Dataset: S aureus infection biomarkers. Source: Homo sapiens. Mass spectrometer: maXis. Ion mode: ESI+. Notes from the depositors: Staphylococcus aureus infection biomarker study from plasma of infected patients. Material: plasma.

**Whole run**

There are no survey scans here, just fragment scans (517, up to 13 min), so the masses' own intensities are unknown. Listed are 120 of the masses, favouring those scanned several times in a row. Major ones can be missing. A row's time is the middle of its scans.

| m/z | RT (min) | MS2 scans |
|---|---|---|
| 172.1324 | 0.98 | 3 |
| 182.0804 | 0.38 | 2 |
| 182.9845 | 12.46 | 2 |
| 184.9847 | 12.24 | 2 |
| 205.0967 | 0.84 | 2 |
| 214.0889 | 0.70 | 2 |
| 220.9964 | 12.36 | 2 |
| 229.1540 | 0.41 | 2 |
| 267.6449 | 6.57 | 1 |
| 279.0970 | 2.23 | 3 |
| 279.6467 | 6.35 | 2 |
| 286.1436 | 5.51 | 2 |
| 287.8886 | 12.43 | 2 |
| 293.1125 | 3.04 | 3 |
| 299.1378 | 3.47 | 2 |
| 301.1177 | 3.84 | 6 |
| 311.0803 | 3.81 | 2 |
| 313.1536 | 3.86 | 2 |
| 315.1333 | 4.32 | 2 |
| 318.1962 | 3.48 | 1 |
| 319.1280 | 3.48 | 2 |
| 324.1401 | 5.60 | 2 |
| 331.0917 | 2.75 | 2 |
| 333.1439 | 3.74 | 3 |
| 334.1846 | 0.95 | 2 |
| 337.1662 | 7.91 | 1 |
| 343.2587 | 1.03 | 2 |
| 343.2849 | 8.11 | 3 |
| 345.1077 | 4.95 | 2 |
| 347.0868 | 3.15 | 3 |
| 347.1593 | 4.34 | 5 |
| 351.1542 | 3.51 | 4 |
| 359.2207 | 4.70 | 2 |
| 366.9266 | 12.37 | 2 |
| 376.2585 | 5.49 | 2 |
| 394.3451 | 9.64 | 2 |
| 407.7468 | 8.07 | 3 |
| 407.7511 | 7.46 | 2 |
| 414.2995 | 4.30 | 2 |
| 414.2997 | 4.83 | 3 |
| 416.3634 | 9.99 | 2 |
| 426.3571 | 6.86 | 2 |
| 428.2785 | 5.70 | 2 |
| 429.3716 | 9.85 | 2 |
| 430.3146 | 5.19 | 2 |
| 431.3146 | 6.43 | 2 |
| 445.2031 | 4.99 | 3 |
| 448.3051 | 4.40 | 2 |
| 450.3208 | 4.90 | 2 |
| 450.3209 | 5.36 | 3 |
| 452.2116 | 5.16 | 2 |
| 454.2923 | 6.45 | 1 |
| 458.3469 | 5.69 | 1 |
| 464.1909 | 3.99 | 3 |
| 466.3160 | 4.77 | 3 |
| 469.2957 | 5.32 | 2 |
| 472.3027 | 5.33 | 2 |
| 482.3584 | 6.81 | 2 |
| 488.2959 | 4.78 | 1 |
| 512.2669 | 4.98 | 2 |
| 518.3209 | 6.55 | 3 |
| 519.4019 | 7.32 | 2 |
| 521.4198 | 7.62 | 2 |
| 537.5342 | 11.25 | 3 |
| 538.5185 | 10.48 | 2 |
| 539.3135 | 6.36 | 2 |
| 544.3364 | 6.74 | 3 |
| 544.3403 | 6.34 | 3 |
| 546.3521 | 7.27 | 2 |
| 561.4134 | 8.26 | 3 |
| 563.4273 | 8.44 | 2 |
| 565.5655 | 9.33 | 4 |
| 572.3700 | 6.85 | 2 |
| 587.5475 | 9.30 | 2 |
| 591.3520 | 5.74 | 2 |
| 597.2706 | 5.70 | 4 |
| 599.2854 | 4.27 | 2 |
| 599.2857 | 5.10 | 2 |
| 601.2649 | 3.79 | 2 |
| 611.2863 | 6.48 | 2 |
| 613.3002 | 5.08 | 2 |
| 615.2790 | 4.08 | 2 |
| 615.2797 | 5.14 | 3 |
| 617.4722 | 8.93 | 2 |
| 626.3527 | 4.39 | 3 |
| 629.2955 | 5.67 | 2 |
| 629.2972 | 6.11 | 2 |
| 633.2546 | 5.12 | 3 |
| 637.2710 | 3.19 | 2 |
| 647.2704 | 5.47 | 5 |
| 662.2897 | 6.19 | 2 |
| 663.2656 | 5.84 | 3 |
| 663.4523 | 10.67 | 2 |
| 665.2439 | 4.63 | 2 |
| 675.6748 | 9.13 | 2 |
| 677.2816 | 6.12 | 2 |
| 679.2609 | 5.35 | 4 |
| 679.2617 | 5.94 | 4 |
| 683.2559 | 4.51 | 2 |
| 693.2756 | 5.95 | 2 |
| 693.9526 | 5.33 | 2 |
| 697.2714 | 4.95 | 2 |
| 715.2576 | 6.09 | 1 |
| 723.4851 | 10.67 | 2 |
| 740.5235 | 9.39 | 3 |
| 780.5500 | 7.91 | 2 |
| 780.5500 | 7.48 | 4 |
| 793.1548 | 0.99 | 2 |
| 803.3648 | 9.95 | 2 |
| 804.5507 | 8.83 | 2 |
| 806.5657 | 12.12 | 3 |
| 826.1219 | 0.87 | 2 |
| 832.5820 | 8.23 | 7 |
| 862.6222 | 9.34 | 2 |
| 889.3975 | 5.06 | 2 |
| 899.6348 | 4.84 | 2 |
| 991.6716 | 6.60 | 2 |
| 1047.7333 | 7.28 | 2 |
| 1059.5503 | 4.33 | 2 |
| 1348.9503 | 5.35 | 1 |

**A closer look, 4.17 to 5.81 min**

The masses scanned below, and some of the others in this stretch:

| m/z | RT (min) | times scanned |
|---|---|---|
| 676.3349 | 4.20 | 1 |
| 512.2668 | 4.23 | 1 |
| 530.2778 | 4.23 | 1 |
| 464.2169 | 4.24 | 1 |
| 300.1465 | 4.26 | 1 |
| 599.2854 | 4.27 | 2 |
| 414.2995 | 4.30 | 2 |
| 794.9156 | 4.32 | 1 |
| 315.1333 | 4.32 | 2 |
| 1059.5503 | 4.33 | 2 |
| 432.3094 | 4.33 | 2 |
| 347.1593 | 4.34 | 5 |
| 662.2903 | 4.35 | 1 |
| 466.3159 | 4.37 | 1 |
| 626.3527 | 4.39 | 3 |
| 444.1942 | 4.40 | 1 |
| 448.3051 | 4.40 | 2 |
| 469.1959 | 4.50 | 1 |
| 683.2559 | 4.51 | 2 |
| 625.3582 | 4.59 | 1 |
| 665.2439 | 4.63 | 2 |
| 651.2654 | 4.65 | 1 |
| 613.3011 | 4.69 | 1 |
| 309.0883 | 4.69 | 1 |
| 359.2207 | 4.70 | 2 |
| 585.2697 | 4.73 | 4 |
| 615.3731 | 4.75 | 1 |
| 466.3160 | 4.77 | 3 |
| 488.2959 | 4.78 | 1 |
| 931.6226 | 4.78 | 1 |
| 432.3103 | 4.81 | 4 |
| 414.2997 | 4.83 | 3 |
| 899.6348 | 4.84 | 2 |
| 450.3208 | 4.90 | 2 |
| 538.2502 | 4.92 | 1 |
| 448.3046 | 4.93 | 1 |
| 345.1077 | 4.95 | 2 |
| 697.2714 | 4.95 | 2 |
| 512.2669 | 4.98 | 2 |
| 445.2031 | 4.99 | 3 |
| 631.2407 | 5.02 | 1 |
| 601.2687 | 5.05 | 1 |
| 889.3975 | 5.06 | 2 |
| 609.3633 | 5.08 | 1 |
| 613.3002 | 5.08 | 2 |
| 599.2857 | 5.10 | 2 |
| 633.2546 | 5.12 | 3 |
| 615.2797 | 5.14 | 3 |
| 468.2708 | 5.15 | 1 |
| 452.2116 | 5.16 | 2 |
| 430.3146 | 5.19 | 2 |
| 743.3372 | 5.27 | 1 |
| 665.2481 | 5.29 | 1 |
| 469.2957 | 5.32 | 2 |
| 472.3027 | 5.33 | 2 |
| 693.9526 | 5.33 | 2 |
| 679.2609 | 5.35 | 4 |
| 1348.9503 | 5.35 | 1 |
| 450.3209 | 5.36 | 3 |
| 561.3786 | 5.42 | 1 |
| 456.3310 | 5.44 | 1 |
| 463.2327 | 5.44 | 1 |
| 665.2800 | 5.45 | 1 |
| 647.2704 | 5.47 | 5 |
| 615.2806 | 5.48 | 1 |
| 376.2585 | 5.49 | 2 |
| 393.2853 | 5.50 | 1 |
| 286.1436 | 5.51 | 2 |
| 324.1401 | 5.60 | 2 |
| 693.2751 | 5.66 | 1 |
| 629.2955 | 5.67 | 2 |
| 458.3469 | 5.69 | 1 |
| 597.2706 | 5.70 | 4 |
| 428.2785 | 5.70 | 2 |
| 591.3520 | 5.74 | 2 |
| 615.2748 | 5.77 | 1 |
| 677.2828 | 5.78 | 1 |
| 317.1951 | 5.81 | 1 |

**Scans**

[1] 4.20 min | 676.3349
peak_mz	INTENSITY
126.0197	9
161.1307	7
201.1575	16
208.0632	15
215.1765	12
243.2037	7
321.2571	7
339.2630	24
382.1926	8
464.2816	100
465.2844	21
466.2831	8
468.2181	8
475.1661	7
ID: C32H54NO12S+; most likely C32H53NO12S as [M+H]+. No structure assigned. Estimated probability 0.76.
Structure candidates for C32H53NO12S [M+H]+, most likely first:
- CC(CCC(=O)NCCS(=O)(=O)O)C1CCC2C3C(O)CC4CC(OC5OC(C(=O)O)C(O)C(O)C5O)CCC4(C)C3CCC12C (in silico) 19%
- other 81%

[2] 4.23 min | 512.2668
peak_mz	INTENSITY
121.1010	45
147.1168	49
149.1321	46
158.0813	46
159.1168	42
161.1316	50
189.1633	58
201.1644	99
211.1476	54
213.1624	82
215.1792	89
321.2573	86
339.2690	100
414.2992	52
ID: Likely glycodeoxycholic acid 3-sulfate, CC(CCC(=O)NCC(=O)O)C1CCC2C3CCC4CC(OS(=O)(=O)O)CCC4(C)C3CC(O)C12C or a close isomer (C26H43NO8S, [M+H-H2O]+). Estimated probability 0.74. Likely class: Steroids and steroid derivatives.
Structure candidates, most likely first:
- glycodeoxycholic acid 3-sulfate, CC(CCC(=O)NCC(=O)O)C1CCC2C3CCC4CC(OS(=O)(=O)O)CCC4(C)C3CC(O)C12C as [M+H-H2O]+ 27%
- CC(CCC(=O)NCC(=O)O)C1CCC2C3C(O)CC4CC(OS(=O)(=O)O)CCC4(C)C3CCC12C as [M+H-H2O]+ 10%
- CC(CCC(=O)NCC(=O)O)C1CCC2C3C=CC4CC(OS(=O)(=O)O)CCC4(C)C3CCC12C as [M+H]+ (in silico) 3%
- other 60%

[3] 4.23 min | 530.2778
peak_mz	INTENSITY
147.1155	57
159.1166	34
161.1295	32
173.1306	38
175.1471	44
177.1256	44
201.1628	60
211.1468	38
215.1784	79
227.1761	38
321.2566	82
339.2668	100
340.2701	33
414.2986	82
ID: Ion formula probably C26H44NO8S+. This ion alone may not settle the call. Estimated probability 0.81.

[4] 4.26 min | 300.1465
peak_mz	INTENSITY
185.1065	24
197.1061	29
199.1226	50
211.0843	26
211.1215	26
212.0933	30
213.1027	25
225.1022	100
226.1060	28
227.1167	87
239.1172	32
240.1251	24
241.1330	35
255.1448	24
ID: Losses from the precursor: C2H4O2 to 240.1251. Tentative formulas, best first: C14H23ClN3O2+, score 0.21.

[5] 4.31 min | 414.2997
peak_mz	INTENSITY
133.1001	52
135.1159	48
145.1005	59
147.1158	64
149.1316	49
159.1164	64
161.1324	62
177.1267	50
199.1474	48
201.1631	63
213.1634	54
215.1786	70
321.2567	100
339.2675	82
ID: The ion is C26H40NO3+. Estimated probability 1.00. Likely class: Steroids and steroid derivatives. May be an in-source fragment.

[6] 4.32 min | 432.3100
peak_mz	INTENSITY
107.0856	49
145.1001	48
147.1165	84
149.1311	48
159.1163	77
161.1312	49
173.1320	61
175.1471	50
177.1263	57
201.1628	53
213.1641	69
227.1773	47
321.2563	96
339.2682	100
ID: The ion is C26H42NO4+. Estimated probability 1.00. Likely class: Steroids and steroid derivatives.

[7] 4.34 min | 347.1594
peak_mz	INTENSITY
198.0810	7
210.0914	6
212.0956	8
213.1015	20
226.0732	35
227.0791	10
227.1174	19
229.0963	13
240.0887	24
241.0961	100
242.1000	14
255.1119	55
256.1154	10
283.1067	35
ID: C18H23N2O5+; most likely C18H22N2O5 as [M+H]+. No structure assigned. Estimated probability 0.95.

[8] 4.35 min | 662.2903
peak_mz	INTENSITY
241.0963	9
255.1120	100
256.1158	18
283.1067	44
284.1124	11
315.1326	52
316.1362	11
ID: Tentative formulas, best first: C35H45NNaO10+, score 0.10.

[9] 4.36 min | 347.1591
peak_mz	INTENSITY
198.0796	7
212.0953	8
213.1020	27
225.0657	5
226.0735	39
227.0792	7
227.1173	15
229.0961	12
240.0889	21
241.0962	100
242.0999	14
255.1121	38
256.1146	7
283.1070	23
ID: C18H23N2O5+; most likely C18H22N2O5 as [M+H]+. No structure assigned. Estimated probability 0.95.

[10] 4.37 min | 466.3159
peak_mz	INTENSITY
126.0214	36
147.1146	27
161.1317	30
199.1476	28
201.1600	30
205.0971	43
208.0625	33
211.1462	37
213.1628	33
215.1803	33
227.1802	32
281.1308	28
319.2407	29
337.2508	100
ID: The ion is C26H44NO6+. A better scan would help confirm this.

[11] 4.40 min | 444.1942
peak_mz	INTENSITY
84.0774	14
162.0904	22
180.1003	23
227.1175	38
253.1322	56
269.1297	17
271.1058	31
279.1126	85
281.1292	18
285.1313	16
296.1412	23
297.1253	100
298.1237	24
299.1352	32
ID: Tentative formulas, best first: C23H30N3O4S+, score 0.56. The first would be C23H29N3O4S as [M+H]+.

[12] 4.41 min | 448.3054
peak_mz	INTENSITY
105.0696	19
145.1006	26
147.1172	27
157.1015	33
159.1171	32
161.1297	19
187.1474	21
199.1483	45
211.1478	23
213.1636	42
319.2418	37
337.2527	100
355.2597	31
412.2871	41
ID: The ion is C26H42NO5+. Estimated probability 1.00.

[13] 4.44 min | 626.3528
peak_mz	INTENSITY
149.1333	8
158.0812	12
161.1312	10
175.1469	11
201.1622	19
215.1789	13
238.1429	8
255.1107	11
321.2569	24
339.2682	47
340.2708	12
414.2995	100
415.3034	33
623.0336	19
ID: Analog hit: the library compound | CC(CCC(=O)O)C1CCC2C3CCC4CC(OC5OC(C(=O)O)C(O)C(O)C5O)CCC4(C)C3CC(O)C12C | [M+H]+ | delta +57.0215 | +C2H3NO. Ion C32H52NO11+, neutral C32H51NO11. The scaffold is a hypothesis.

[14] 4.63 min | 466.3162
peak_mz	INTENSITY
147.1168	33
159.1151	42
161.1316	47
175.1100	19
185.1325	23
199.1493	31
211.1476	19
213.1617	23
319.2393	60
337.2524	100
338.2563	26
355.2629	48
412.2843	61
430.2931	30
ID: Level 2: glycohyocholic acid | C26H43NO6 | [M+H]+ | CC(CCC(=O)NCC(=O)O)C1CCC2C3C(O)C(O)C4CC(O)CCC4(C)C3CCC12C Isomers are not excluded. (Lipids and lipid-like molecules / Steroids and steroid derivatives)

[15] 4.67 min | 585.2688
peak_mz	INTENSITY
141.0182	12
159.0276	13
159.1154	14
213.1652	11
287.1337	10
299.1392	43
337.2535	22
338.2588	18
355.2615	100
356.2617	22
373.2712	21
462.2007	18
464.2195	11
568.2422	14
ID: Losses from the precursor: NH3 to 568.2422. Ion formula probably C33H37N4O6+.

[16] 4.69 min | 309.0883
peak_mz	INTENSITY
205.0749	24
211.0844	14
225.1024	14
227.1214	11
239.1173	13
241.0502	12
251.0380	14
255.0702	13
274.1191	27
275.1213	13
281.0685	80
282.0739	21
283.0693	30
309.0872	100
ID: [M+H]+ of C17H13ClN4; best candidate, uncertain: alprazolam, Cc1nnc2n1-c1ccc(Cl)cc1C(c1ccccc1)=NC2. Estimated probability 0.58. Likely class: Benzodiazepines.
Structure candidates for C17H13ClN4 [M+H]+, most likely first:
- alprazolam, Cc1nnc2n1-c1ccc(Cl)cc1C(c1ccccc1)=NC2 58%
- other 42%

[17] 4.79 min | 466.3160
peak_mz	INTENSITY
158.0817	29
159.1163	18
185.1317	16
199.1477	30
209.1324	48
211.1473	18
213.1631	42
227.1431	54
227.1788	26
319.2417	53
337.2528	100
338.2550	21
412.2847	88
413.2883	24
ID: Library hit: glycocholic acid; C26H43NO6; [M+H]+; CC(CCC(=O)NCC(=O)O)C1CCC2C3C(O)CC4CC(O)CCC4(C)C3CC(O)C12C. Isomers are not excluded. Class: Lipids and lipid-like molecules / Steroids and steroid derivatives.

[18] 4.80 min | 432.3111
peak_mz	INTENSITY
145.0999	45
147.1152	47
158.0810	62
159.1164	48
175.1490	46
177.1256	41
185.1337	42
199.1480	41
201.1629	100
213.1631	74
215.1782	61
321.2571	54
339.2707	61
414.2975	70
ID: The ion is C26H42NO4+. May be an in-source fragment. Estimated probability 1.00.

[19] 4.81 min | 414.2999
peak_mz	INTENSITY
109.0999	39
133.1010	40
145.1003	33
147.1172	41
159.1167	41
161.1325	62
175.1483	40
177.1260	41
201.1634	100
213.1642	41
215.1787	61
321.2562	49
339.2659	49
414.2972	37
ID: The ion is C26H40NO3+. Estimated probability 1.00. Likely class: Steroids and steroid derivatives. May be an in-source fragment.

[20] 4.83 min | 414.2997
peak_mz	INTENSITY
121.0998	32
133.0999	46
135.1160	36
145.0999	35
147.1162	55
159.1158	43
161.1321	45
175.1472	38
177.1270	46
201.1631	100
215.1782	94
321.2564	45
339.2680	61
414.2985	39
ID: The ion is C26H40NO3+. Estimated probability 1.00. Likely class: Steroids and steroid derivatives. May be an in-source fragment.

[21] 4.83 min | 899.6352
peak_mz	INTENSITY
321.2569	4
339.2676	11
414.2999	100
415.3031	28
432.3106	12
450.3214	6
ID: The ion is C52H87N2O10+. Estimated probability 1.00. Likely class: Steroids and steroid derivatives.

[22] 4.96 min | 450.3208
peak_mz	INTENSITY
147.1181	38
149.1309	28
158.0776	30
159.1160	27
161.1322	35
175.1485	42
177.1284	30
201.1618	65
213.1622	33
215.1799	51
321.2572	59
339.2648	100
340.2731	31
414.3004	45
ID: Putatively Glycoursodeoxycholic acid (C26H43NO5, [M+H]+): CC(CCC(=O)NCC(=O)O)C1CCC2C3C(O)CC4CC(O)CCC4(C)C3CCC12C The isomer glycodeoxycholic acid (CC(CCC(=O)NCC(=O)O)C1CCC2C3CCC4CC(O)CCC4(C)C3CC(O)C12C) fits about as well. (Lipids and lipid-like molecules / Steroids and steroid derivatives)

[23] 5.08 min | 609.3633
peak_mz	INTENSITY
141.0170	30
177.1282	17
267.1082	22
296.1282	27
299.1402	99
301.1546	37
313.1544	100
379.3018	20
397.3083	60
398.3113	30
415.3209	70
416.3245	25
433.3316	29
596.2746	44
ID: Losses from the precursor: C6H8O6 to 433.3316. C33H53O10+; most likely C33H52O10 as [M+H]+. No structure assigned. A better scan would help confirm this. Estimated probability 0.82.

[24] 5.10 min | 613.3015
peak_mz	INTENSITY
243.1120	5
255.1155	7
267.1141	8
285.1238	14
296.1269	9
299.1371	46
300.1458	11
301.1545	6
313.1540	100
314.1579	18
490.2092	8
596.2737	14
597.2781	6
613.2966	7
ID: C35H41N4O6+; most likely C35H40N4O6 as [M+H]+. No structure assigned. Estimated probability 0.94.
Structure candidates for C35H40N4O6 [M+H]+, most likely first:
- C=CC1=C(C)C(=Cc2[nH]c(CC3N=C(C=C4NC(=O)C(C)=C4C=C)C(C)=C3CCC(=O)OC)c(CCC(=O)OC)c2C)NC1=O (in silico) 13%
- other 87%

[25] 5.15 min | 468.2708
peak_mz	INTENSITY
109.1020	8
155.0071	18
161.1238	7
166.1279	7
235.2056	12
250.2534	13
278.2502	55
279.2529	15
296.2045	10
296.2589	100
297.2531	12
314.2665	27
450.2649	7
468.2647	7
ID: Probably CAR 16:1;O2, C23H43NO6, as [M+K]+. This ion alone may not settle the call. Estimated probability 0.72.

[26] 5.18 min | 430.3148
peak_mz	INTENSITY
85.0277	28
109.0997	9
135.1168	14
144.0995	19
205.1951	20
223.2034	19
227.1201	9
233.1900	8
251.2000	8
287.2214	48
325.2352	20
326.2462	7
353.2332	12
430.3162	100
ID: Comes out with scan 25, and together they fit one molecule, C23H43NO6, as [M+K]+ there and [M+H]+ here. Probably CAR 16:1;O2, C23H43NO6, as [M+H]+. Estimated probability 0.80.

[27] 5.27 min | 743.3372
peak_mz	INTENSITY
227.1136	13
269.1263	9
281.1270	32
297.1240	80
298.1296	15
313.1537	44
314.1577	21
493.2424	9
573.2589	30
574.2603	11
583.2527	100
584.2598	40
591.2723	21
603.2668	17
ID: Ion formula probably C39H47N6O9+. Estimated probability 0.52.
Structure candidates for C39H46N6O9 [M+H]+, most likely first:
- COc1cc(-c2cn(C)c(=O)c3c2CCN(C(=O)CCCOCCNc2ccc4c(c2)C(=O)N(C2CCC(=O)NC2=O)C4=O)C3)cc(OC)c1CN(C)C 14%
- COc1cc(-c2cn(C)c(=O)c3c2CCN(C(=O)NCCCCCOc2cccc4c2C(=O)N(C2CCC(=O)NC2=O)C4=O)C3)cc(OC)c1CN(C)C 6%
- COc1cc(-c2cn(C)c(=O)c3c2CCN(C(=O)NCCCCCOc2ccc4c(c2)C(=O)N(C2CCC(=O)NC2=O)C4=O)C3)cc(OC)c1CN(C)C 4%
- other 76%

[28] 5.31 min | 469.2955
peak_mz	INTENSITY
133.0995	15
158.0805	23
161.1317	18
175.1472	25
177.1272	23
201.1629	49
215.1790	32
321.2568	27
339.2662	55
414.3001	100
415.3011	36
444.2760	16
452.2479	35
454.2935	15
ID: Low-mass fragments fit 161.1317 C12H17+.

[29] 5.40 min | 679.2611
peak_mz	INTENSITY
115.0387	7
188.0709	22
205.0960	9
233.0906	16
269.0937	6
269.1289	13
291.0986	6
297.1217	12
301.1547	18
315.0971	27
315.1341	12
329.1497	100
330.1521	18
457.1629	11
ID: Low-mass fragments fit 115.0387 C5H7O3+. Tentative formulas, best first: C37H40N2NaO9+, score 0.09.

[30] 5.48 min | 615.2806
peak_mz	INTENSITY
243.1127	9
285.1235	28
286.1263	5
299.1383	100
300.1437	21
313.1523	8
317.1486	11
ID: Ion formula probably C34H39N4O7+. Estimated probability 0.62.

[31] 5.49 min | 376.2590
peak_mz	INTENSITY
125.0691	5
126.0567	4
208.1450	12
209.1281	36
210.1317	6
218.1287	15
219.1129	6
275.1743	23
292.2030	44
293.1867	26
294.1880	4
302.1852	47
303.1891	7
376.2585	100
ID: [M+H]+ of C21H33N3O3, probably CC(C)(C)C(=O)Nc1cc(NC(=O)C(C)(C)C)cc(NC(=O)C(C)(C)C)c1. Estimated probability 0.70. Likely class: Benzene and substituted derivatives.
Structure candidates for C21H33N3O3 [M+H]+, most likely first:
- CC(C)(C)C(=O)Nc1cc(NC(=O)C(C)(C)C)cc(NC(=O)C(C)(C)C)c1 70%
- other 30%

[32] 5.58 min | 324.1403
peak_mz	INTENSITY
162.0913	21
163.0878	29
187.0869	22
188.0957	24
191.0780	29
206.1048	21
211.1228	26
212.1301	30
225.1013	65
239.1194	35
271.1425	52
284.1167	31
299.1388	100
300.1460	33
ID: Probably not a sample metabolite as such: calcium adduct ion, CaC16H27NOCl+. Estimated probability 0.65.

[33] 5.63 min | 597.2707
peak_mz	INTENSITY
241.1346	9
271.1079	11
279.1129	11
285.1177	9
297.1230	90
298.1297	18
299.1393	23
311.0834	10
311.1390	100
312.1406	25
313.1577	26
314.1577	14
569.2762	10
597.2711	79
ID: Losses from the precursor: CO to 569.2762. C34H37N4O6+; most likely C34H36N4O6 as [M+H]+. No structure assigned. Estimated probability 0.86. Likely class: Tetrapyrroles and derivatives.
Structure candidates for C34H36N4O6 [M+H]+, most likely first:
- C=CC1=C(C)C(C=c2[nH]c(=Cc3[nH]c(C=C4NC(=O)C(C)=C4C=C)c(C)c3CCC(=O)O)c(CCC(=O)OC)c2C)=NC1=O (in silico) 5%
- C=CC1=C(C)C(C=c2[nH]c(=Cc3[nH]c(C=C4NC(=O)C(C)=C4C=C)c(C)c3CCC(=O)OC)c(CCC(=O)O)c2C)=NC1=O (in silico) 5%
- other 90%

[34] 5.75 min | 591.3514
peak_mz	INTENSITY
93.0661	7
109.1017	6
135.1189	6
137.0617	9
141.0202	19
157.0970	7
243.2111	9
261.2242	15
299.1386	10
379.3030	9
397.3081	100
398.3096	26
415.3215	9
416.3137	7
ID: Ion formula probably C33H51O9+. This ion alone may not settle the call. Estimated probability 0.68.

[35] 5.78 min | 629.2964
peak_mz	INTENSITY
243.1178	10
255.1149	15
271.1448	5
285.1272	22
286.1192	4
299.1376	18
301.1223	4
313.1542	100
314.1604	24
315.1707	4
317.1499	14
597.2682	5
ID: Ion formula probably C35H41N4O7+. Estimated probability 0.69. Likely class: Tetrapyrroles and derivatives.

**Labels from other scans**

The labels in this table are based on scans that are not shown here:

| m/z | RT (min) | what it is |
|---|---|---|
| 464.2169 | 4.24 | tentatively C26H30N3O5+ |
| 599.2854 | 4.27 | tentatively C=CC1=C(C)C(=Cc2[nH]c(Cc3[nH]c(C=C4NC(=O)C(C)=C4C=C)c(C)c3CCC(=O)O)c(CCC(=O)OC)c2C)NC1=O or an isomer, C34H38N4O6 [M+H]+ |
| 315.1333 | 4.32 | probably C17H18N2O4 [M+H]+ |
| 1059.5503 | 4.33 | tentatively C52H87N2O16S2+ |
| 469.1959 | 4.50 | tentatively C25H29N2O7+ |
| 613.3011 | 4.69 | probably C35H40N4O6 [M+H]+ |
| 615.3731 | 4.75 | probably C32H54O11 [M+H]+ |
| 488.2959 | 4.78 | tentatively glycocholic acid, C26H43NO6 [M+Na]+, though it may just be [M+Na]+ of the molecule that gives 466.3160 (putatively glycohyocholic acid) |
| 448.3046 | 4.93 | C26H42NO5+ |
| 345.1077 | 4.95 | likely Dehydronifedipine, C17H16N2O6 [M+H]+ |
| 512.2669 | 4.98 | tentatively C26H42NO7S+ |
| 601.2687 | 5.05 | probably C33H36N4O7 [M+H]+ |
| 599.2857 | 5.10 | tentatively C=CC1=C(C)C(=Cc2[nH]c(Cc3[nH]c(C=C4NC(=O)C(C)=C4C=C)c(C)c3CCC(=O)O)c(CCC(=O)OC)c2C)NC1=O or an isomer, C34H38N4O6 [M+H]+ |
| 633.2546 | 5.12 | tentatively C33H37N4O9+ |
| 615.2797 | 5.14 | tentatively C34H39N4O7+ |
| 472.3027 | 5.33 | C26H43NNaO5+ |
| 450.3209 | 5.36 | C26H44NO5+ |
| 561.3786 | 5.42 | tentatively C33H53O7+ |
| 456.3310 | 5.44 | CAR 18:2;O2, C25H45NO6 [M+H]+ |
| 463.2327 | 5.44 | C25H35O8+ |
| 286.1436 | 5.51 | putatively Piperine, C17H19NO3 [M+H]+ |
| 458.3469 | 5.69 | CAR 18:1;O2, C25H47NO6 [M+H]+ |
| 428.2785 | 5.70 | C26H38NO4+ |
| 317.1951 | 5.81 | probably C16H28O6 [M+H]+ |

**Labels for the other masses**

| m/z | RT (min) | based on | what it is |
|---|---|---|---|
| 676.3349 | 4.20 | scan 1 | probably C32H53NO12S [M+H]+ |
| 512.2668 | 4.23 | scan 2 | likely glycodeoxycholic acid 3-sulfate or an isomer, C26H43NO8S [M+H-H2O]+ |
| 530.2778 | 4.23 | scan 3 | tentatively C26H44NO8S+ |
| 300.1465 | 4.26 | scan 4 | unassigned |
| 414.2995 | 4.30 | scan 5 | C26H40NO3+ |
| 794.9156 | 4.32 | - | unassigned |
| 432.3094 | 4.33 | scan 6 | C26H42NO4+ |
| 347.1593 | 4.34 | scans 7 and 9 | probably C18H22N2O5 [M+H]+ |
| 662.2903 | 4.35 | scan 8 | unassigned |
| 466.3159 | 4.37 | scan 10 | probably C26H44NO6+ |
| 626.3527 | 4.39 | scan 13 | probably C32H51NO11 [M+H]+ |
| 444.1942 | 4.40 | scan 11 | unassigned |
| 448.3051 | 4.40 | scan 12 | C26H42NO5+ |
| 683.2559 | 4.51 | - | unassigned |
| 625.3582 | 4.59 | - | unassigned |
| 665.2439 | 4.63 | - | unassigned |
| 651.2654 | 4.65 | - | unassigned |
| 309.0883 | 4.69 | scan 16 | tentatively alprazolam, C17H13ClN4 [M+H]+ |
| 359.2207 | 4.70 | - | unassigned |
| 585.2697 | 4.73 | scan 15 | tentatively C33H37N4O6+ |
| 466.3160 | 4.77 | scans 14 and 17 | putatively glycohyocholic acid, C26H43NO6 [M+H]+ |
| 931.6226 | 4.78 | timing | probably [2M+H]+ of the molecule that gives 466.3160 (putatively glycohyocholic acid) |
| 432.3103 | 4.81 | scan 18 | C26H42NO4+ |
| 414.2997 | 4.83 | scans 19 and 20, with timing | probably [M+H-2H2O]+ of the molecule that gives 450.3208 (putatively Glycoursodeoxycholic acid or an isomer) |
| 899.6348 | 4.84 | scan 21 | C52H87N2O10+ |
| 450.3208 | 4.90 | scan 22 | putatively Glycoursodeoxycholic acid or an isomer, C26H43NO5 [M+H]+ |
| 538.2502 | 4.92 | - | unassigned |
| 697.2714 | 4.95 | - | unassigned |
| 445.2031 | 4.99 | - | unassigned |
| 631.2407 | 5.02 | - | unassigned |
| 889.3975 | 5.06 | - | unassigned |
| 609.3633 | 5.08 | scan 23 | probably C33H52O10 [M+H]+ |
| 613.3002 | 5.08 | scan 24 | probably C35H40N4O6 [M+H]+ |
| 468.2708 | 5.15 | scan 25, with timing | probably [M+K]+ of the molecule that gives 430.3146 (likely CAR 16:1;O2) |
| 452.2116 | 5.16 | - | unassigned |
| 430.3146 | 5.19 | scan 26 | likely CAR 16:1;O2, C23H43NO6 [M+H]+ |
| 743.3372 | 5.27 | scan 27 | tentatively C39H47N6O9+ |
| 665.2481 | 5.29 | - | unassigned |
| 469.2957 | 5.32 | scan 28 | unassigned |
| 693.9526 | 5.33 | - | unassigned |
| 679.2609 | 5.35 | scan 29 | unassigned |
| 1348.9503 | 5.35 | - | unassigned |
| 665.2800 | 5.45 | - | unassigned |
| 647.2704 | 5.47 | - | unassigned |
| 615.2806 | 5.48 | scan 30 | tentatively C34H39N4O7+ |
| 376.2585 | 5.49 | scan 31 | likely CC(C)(C)C(=O)Nc1cc(NC(=O)C(C)(C)C)cc(NC(=O)C(C)(C)C)c1, C21H33N3O3 [M+H]+, usually a lab contaminant |
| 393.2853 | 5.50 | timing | probably [M+NH4]+ of the molecule that gives 376.2585 (C21H33N3O3), usually a lab contaminant |
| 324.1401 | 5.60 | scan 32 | probably a calcium adduct ion |
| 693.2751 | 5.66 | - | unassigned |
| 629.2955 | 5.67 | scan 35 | tentatively C35H41N4O7+ |
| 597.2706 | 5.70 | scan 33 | probably C34H36N4O6 [M+H]+ |
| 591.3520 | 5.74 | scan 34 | tentatively C33H51O9+ |
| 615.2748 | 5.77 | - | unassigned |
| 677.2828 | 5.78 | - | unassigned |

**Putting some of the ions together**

- At 4.77 min, 2 masses probably come from one molecule, putatively glycohyocholic acid (C26H43NO6): 466.3160 [M+H]+ and 931.6226 [2M+H]+.
- At 4.90 min, 2 masses probably come from one molecule, putatively Glycoursodeoxycholic acid or an isomer (C26H43NO5): 450.3208 [M+H]+ and 414.2997 [M+H-2H2O]+.
- At 5.19 min, 2 masses probably come from one molecule, likely CAR 16:1;O2 (C23H43NO6): 430.3146 [M+H]+ and 468.2708 [M+K]+.
- At 5.49 min, 2 masses probably come from one molecule, likely CC(C)(C)C(=O)Nc1cc(NC(=O)C(C)(C)C)cc(NC(=O)C(C)(C)C)c1 (C21H33N3O3), usually a lab contaminant: 376.2585 [M+H]+ and 393.2853 [M+NH4]+.